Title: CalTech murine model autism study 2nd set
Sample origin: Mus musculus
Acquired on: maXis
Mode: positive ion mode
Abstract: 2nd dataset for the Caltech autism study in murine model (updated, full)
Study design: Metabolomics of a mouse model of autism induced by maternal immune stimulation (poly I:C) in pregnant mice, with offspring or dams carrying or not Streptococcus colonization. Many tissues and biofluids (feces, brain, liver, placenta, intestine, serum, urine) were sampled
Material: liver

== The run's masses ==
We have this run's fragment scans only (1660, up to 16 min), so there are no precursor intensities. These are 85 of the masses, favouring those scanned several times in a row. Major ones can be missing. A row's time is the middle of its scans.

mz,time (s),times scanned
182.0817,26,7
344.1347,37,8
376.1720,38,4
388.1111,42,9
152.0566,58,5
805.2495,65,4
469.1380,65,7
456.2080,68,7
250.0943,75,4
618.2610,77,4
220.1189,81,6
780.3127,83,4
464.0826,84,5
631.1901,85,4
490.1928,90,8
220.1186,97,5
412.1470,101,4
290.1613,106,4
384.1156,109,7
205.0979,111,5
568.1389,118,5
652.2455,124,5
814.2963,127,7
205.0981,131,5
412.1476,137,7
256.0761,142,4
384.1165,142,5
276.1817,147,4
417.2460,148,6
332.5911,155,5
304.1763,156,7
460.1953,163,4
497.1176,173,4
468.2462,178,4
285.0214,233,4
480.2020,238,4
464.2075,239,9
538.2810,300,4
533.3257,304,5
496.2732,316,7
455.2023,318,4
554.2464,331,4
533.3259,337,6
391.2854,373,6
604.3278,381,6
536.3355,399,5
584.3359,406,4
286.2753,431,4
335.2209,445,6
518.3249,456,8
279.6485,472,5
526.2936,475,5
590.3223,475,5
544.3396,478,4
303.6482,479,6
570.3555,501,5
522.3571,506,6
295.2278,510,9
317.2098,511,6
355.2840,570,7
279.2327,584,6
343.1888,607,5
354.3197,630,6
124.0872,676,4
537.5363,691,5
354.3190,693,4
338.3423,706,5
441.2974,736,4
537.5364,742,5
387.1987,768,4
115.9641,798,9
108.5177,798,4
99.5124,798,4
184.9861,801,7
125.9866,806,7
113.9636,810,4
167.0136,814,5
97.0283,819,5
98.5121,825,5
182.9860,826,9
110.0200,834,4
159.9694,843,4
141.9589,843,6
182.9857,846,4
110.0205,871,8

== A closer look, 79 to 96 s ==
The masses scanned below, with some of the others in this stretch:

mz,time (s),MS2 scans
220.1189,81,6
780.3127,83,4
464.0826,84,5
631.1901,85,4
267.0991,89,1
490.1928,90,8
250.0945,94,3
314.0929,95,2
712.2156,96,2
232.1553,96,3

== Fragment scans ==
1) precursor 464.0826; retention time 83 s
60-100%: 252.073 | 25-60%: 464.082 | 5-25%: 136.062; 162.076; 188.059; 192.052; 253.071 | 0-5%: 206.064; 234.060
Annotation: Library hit: 2-[[9-[(2S,3S,4R,5R)-3,4-dihydroxy-5-(phosphonooxymethyl)oxolan-2-yl]purin-6-yl]amino]butanedioic acid; C14H18N5O11P; [M+H]+; O=C(O)CC(Nc1ncnc2c1ncn2C1OC(COP(=O)(O)O)C(O)C1O)C(=O)O.
Peak assignments:
m/z 464.082 C14H19N5O11P+ (precursor)
m/z 162.076 C6H12NO4+

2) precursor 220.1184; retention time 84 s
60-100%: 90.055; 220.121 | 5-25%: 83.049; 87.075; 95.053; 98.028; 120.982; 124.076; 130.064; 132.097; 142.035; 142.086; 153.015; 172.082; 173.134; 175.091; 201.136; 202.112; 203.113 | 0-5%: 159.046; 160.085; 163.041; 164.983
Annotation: [M+H]+ of C9H17NO5; a weak lead is pantothenic acid, CC(C)(CO)C(O)C(=O)NCCC(=O)O or something close to it.

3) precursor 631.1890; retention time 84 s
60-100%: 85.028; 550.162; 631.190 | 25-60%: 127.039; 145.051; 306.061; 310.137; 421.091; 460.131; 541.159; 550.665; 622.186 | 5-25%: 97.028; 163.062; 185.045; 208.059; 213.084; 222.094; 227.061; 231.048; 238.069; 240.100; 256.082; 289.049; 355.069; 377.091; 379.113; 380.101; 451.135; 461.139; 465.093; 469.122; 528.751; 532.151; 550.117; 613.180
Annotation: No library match. Formula: undetermined. Neutral losses: H2O to 613.180. Low-mass fragments fit 85.028 C4H5O2+.

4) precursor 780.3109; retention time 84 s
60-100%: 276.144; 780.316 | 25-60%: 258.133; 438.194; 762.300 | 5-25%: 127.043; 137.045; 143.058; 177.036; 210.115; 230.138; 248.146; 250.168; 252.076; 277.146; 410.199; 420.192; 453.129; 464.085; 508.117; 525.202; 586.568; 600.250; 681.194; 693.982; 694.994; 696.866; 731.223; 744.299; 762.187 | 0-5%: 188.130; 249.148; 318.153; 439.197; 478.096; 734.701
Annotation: Likely formula C30H53NO22 ([M+H]+, ion C30H54NO22+). Confidence 0.81. Class: Organooxygen compounds. A better scan would help confirm this.
Peak assignments:
m/z 780.316 C30H54NO22+ (precursor)
m/z 762.300 C30H52NO21+ (H2O lost)
m/z 744.299 C30H50NO20+ (2 H2O lost)
m/z 600.250 C24H42NO16+
m/z 525.202 C18H37O17+
m/z 508.117 C15H26NO18+
m/z 453.129 C17H25O14+
m/z 410.199 C24H28NO5+
m/z 318.153 C14H24NO7+
m/z 276.144 C12H22NO6+
m/z 258.133 C12H20NO5+
m/z 250.168 C11H24NO5+
m/z 249.148 C15H21O3+
m/z 248.146 C18H18N+
m/z 210.115 C11H16NO3+
m/z 188.130 C9H18NO3+
m/z 137.045 C4H9O5+

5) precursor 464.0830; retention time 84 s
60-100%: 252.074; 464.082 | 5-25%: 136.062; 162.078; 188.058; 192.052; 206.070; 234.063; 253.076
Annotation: Neutral formula C14H18N5O11P ([M+H]+); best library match 2-[[9-[(2S,3S,4R,5R)-3,4-dihydroxy-5-(phosphonooxymethyl)oxolan-2-yl]purin-6-yl]amino]butanedioic acid, SMILES O=C(O)CC(Nc1ncnc2c1ncn2C1OC(COP(=O)(O)O)C(O)C1O)C(=O)O.
Peak assignments:
m/z 464.082 C14H19N5O11P+ (precursor)
m/z 206.070 C6H13N3O3P+
m/z 136.062 C5H6N5+ protonated adenine

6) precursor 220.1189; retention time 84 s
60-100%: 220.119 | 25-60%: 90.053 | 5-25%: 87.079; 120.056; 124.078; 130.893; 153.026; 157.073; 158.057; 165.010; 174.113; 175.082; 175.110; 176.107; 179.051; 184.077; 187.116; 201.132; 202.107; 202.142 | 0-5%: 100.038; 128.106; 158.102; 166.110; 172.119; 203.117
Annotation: Tentative composition C9H18NO5+.

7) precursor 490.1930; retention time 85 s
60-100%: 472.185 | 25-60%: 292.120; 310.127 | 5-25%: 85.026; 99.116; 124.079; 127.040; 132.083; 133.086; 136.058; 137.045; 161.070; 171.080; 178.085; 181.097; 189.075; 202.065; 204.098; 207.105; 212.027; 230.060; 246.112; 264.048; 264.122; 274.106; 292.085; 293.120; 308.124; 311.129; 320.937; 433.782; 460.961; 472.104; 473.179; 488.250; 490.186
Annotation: Tentative composition C21H32NO12+. Confidence 0.64.
Peak assignments:
m/z 472.185 C21H30NO11+ (H2O lost)
m/z 293.120 C19H17O3+
m/z 292.120 C15H18NO5+
m/z 246.112 C14H16NO3+
m/z 202.065 C15H8N+
m/z 171.080 C12H11O+
m/z 137.045 C4H9O5+
m/z 127.040 C6H7O3+
m/z 99.116 C7H15+

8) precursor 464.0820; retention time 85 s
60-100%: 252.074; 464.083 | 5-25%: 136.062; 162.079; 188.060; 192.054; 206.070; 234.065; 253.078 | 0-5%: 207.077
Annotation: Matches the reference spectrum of 2-[[9-[(2S,3S,4R,5R)-3,4-dihydroxy-5-(phosphonooxymethyl)oxolan-2-yl]purin-6-yl]amino]butanedioic acid. Formula C14H18N5O11P, ion [M+H]+, structure O=C(O)CC(Nc1ncnc2c1ncn2C1OC(COP(=O)(O)O)C(O)C1O)C(=O)O. Compound class: Nucleosides, nucleotides, and analogues / Purine nucleotides.
Peak assignments:
m/z 464.083 C14H19N5O11P+ (precursor)
m/z 207.077 C10H11N2O3+
m/z 206.070 C6H13N3O3P+
m/z 136.062 C5H6N5+ protonated adenine

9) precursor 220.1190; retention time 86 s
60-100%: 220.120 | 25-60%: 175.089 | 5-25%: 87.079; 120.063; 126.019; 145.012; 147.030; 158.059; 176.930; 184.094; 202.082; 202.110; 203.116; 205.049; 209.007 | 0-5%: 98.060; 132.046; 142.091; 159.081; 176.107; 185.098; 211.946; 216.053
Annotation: Composition C9H18NO5+; not identified further. A better scan would help confirm this.

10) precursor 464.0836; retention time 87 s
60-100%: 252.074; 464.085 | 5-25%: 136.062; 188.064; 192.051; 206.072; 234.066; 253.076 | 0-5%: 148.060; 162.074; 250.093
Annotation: [M+H]+ of C14H18N5O11P. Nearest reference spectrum 2-[[9-[(2S,3S,4R,5R)-3,4-dihydroxy-5-(phosphonooxymethyl)oxolan-2-yl]purin-6-yl]amino]butanedioic acid, O=C(O)CC(Nc1ncnc2c1ncn2C1OC(COP(=O)(O)O)C(O)C1O)C(=O)O; the fit is partial, so an isomer is as likely. Class: Nucleosides, nucleotides, and analogues > Purine nucleotides.
Peak assignments:
m/z 464.085 C14H19N5O11P+ (precursor)
m/z 206.072 C13H8N3+
m/z 136.062 C5H6N5+

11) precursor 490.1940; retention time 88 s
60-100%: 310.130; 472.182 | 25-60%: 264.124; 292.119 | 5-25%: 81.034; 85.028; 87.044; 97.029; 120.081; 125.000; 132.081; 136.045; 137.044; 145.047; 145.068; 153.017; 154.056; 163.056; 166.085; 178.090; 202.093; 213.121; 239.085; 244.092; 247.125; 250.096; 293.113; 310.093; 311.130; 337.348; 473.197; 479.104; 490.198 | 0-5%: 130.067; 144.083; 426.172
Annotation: Tentative composition C21H32NO12+. A better scan would help confirm this. Confidence 0.68.
Peak assignments:
m/z 490.198 C21H32NO12+ (precursor)
m/z 472.182 C21H30NO11+ (H2O lost)
m/z 310.130 C15H20NO6+
m/z 310.093 C14H16NO7+
m/z 292.119 C15H18NO5+
m/z 264.124 C14H18NO4+
m/z 239.085 C19H11+
m/z 137.044 C4H9O5+
m/z 132.081 C9H10N+
m/z 130.067 C9H8N+
m/z 120.081 C8H10N+
m/z 97.029 C5H5O2+
m/z 87.044 C4H7O2+
m/z 85.028 C4H5O2+
m/z 81.034 C5H5O+

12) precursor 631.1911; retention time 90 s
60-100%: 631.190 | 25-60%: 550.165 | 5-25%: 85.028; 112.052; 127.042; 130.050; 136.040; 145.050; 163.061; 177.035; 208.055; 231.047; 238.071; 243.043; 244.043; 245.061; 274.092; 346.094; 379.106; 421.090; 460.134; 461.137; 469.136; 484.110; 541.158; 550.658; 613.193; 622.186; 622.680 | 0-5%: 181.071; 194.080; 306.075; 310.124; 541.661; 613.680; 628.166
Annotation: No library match. Formula: undetermined. Neutral losses: C6H10O5 to 469.136. Low-mass fragments fit 130.050 C5H8NO3+.

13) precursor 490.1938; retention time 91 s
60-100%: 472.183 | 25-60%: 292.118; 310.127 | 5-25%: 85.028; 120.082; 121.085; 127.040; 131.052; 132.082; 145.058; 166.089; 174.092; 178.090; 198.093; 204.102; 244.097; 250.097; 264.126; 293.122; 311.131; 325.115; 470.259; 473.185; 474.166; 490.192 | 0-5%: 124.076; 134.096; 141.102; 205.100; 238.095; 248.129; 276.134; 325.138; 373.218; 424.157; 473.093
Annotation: Likely formula C21H31NO12 ([M+H]+, ion C21H32NO12+). Confidence 0.94.
Peak assignments:
m/z 490.192 C21H32NO12+ (precursor)
m/z 474.166 C20H28NO12+ (CH4 lost)
m/z 472.183 C21H30NO11+ (H2O lost)
m/z 325.115 C12H21O10+
m/z 292.118 C15H18NO5+
m/z 264.126 C14H18NO4+
m/z 244.097 C14H14NO3+
m/z 204.102 C12H14NO2+
m/z 198.093 C13H12NO+
m/z 174.092 C11H12NO+
m/z 134.096 C9H12N+
m/z 132.082 C9H10N+
m/z 127.040 C6H7O3+
m/z 124.076 C7H10NO+
m/z 120.082 C8H10N+
m/z 85.028 C4H5O2+

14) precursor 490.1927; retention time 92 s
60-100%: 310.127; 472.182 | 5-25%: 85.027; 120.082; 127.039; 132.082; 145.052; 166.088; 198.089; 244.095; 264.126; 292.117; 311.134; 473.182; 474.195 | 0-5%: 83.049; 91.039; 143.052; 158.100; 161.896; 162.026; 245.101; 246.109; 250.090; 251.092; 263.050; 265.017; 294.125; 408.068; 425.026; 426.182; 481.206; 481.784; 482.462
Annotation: Likely formula C21H31NO12 ([M+H]+, ion C21H32NO12+). Confidence 0.97.
Peak assignments:
m/z 472.182 C21H30NO11+ (H2O lost)
m/z 311.134 C12H23O9+
m/z 292.117 C15H18NO5+
m/z 264.126 C14H18NO4+
m/z 244.095 C11H16O6+•
m/z 166.088 C9H12NO2+
m/z 132.082 C9H10N+
m/z 127.039 C6H7O3+
m/z 120.082 C8H10N+

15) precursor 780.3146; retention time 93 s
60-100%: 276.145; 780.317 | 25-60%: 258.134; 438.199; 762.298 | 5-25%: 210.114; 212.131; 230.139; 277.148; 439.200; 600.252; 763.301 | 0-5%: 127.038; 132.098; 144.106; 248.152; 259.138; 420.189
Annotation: Likely formula C30H53NO22 ([M+H]+, ion C30H54NO22+). Confidence 0.87. Class: Organooxygen compounds.
Peak assignments:
m/z 780.317 C30H54NO22+ (precursor)
m/z 600.252 C24H42NO16+
m/z 438.199 C18H32NO11+
m/z 276.145 C12H22NO6+
m/z 258.134 C12H20NO5+
m/z 230.139 C11H20NO4+
m/z 210.114 C11H16NO3+

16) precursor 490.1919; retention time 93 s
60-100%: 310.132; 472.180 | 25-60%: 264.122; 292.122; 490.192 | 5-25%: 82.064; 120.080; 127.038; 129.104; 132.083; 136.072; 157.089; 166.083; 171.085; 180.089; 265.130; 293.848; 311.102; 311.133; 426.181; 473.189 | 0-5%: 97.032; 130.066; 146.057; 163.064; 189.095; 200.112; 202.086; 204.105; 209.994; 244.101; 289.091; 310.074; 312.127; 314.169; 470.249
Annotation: Tentative composition C21H32NO12+. A better scan would help confirm this. Confidence 0.69.
Peak assignments:
m/z 490.192 C21H32NO12+ (precursor)
m/z 473.189 C21H31NO11+•
m/z 472.180 C21H30NO11+ (H2O lost)
m/z 289.091 C12H17O8+
m/z 265.130 C11H21O7+
m/z 202.086 C12H12NO2+
m/z 130.066 C9H8N+
m/z 120.080 C8H10N+

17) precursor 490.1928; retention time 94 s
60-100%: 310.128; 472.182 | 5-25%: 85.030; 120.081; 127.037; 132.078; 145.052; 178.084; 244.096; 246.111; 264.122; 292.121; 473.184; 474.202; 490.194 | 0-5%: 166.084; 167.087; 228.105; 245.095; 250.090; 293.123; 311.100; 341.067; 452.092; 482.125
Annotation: Likely formula C21H31NO12 ([M+H]+, ion C21H32NO12+). Confidence 0.97.
Peak assignments:
m/z 490.194 C21H32NO12+ (precursor)
m/z 472.182 C21H30NO11+ (H2O lost)
m/z 310.128 C15H20NO6+
m/z 264.122 C14H18NO4+
m/z 245.095 C18H13O+
m/z 244.096 C14H14NO3+
m/z 120.081 C8H10N+
m/z 85.030 C4H5O2+

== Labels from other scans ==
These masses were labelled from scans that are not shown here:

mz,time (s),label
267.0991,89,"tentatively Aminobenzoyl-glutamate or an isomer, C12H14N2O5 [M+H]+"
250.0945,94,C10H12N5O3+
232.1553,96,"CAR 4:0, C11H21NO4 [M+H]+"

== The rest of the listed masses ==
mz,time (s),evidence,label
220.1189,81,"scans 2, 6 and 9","tentatively pantothenic acid or an isomer, C9H17NO5 [M+H]+"
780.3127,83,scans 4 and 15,probably C30H53NO22 [M+H]+
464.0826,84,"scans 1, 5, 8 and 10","putatively 2-[[9-[(2S,3S,4R,5R)-3,4-dihydroxy-5-(phosphonooxymethyl)oxolan-2-yl]purin-6-yl]amino]butanedioic acid, C14H18N5O11P [M+H]+"
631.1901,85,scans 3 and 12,unlabelled
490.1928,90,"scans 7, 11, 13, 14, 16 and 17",probably C21H31NO12 [M+H]+
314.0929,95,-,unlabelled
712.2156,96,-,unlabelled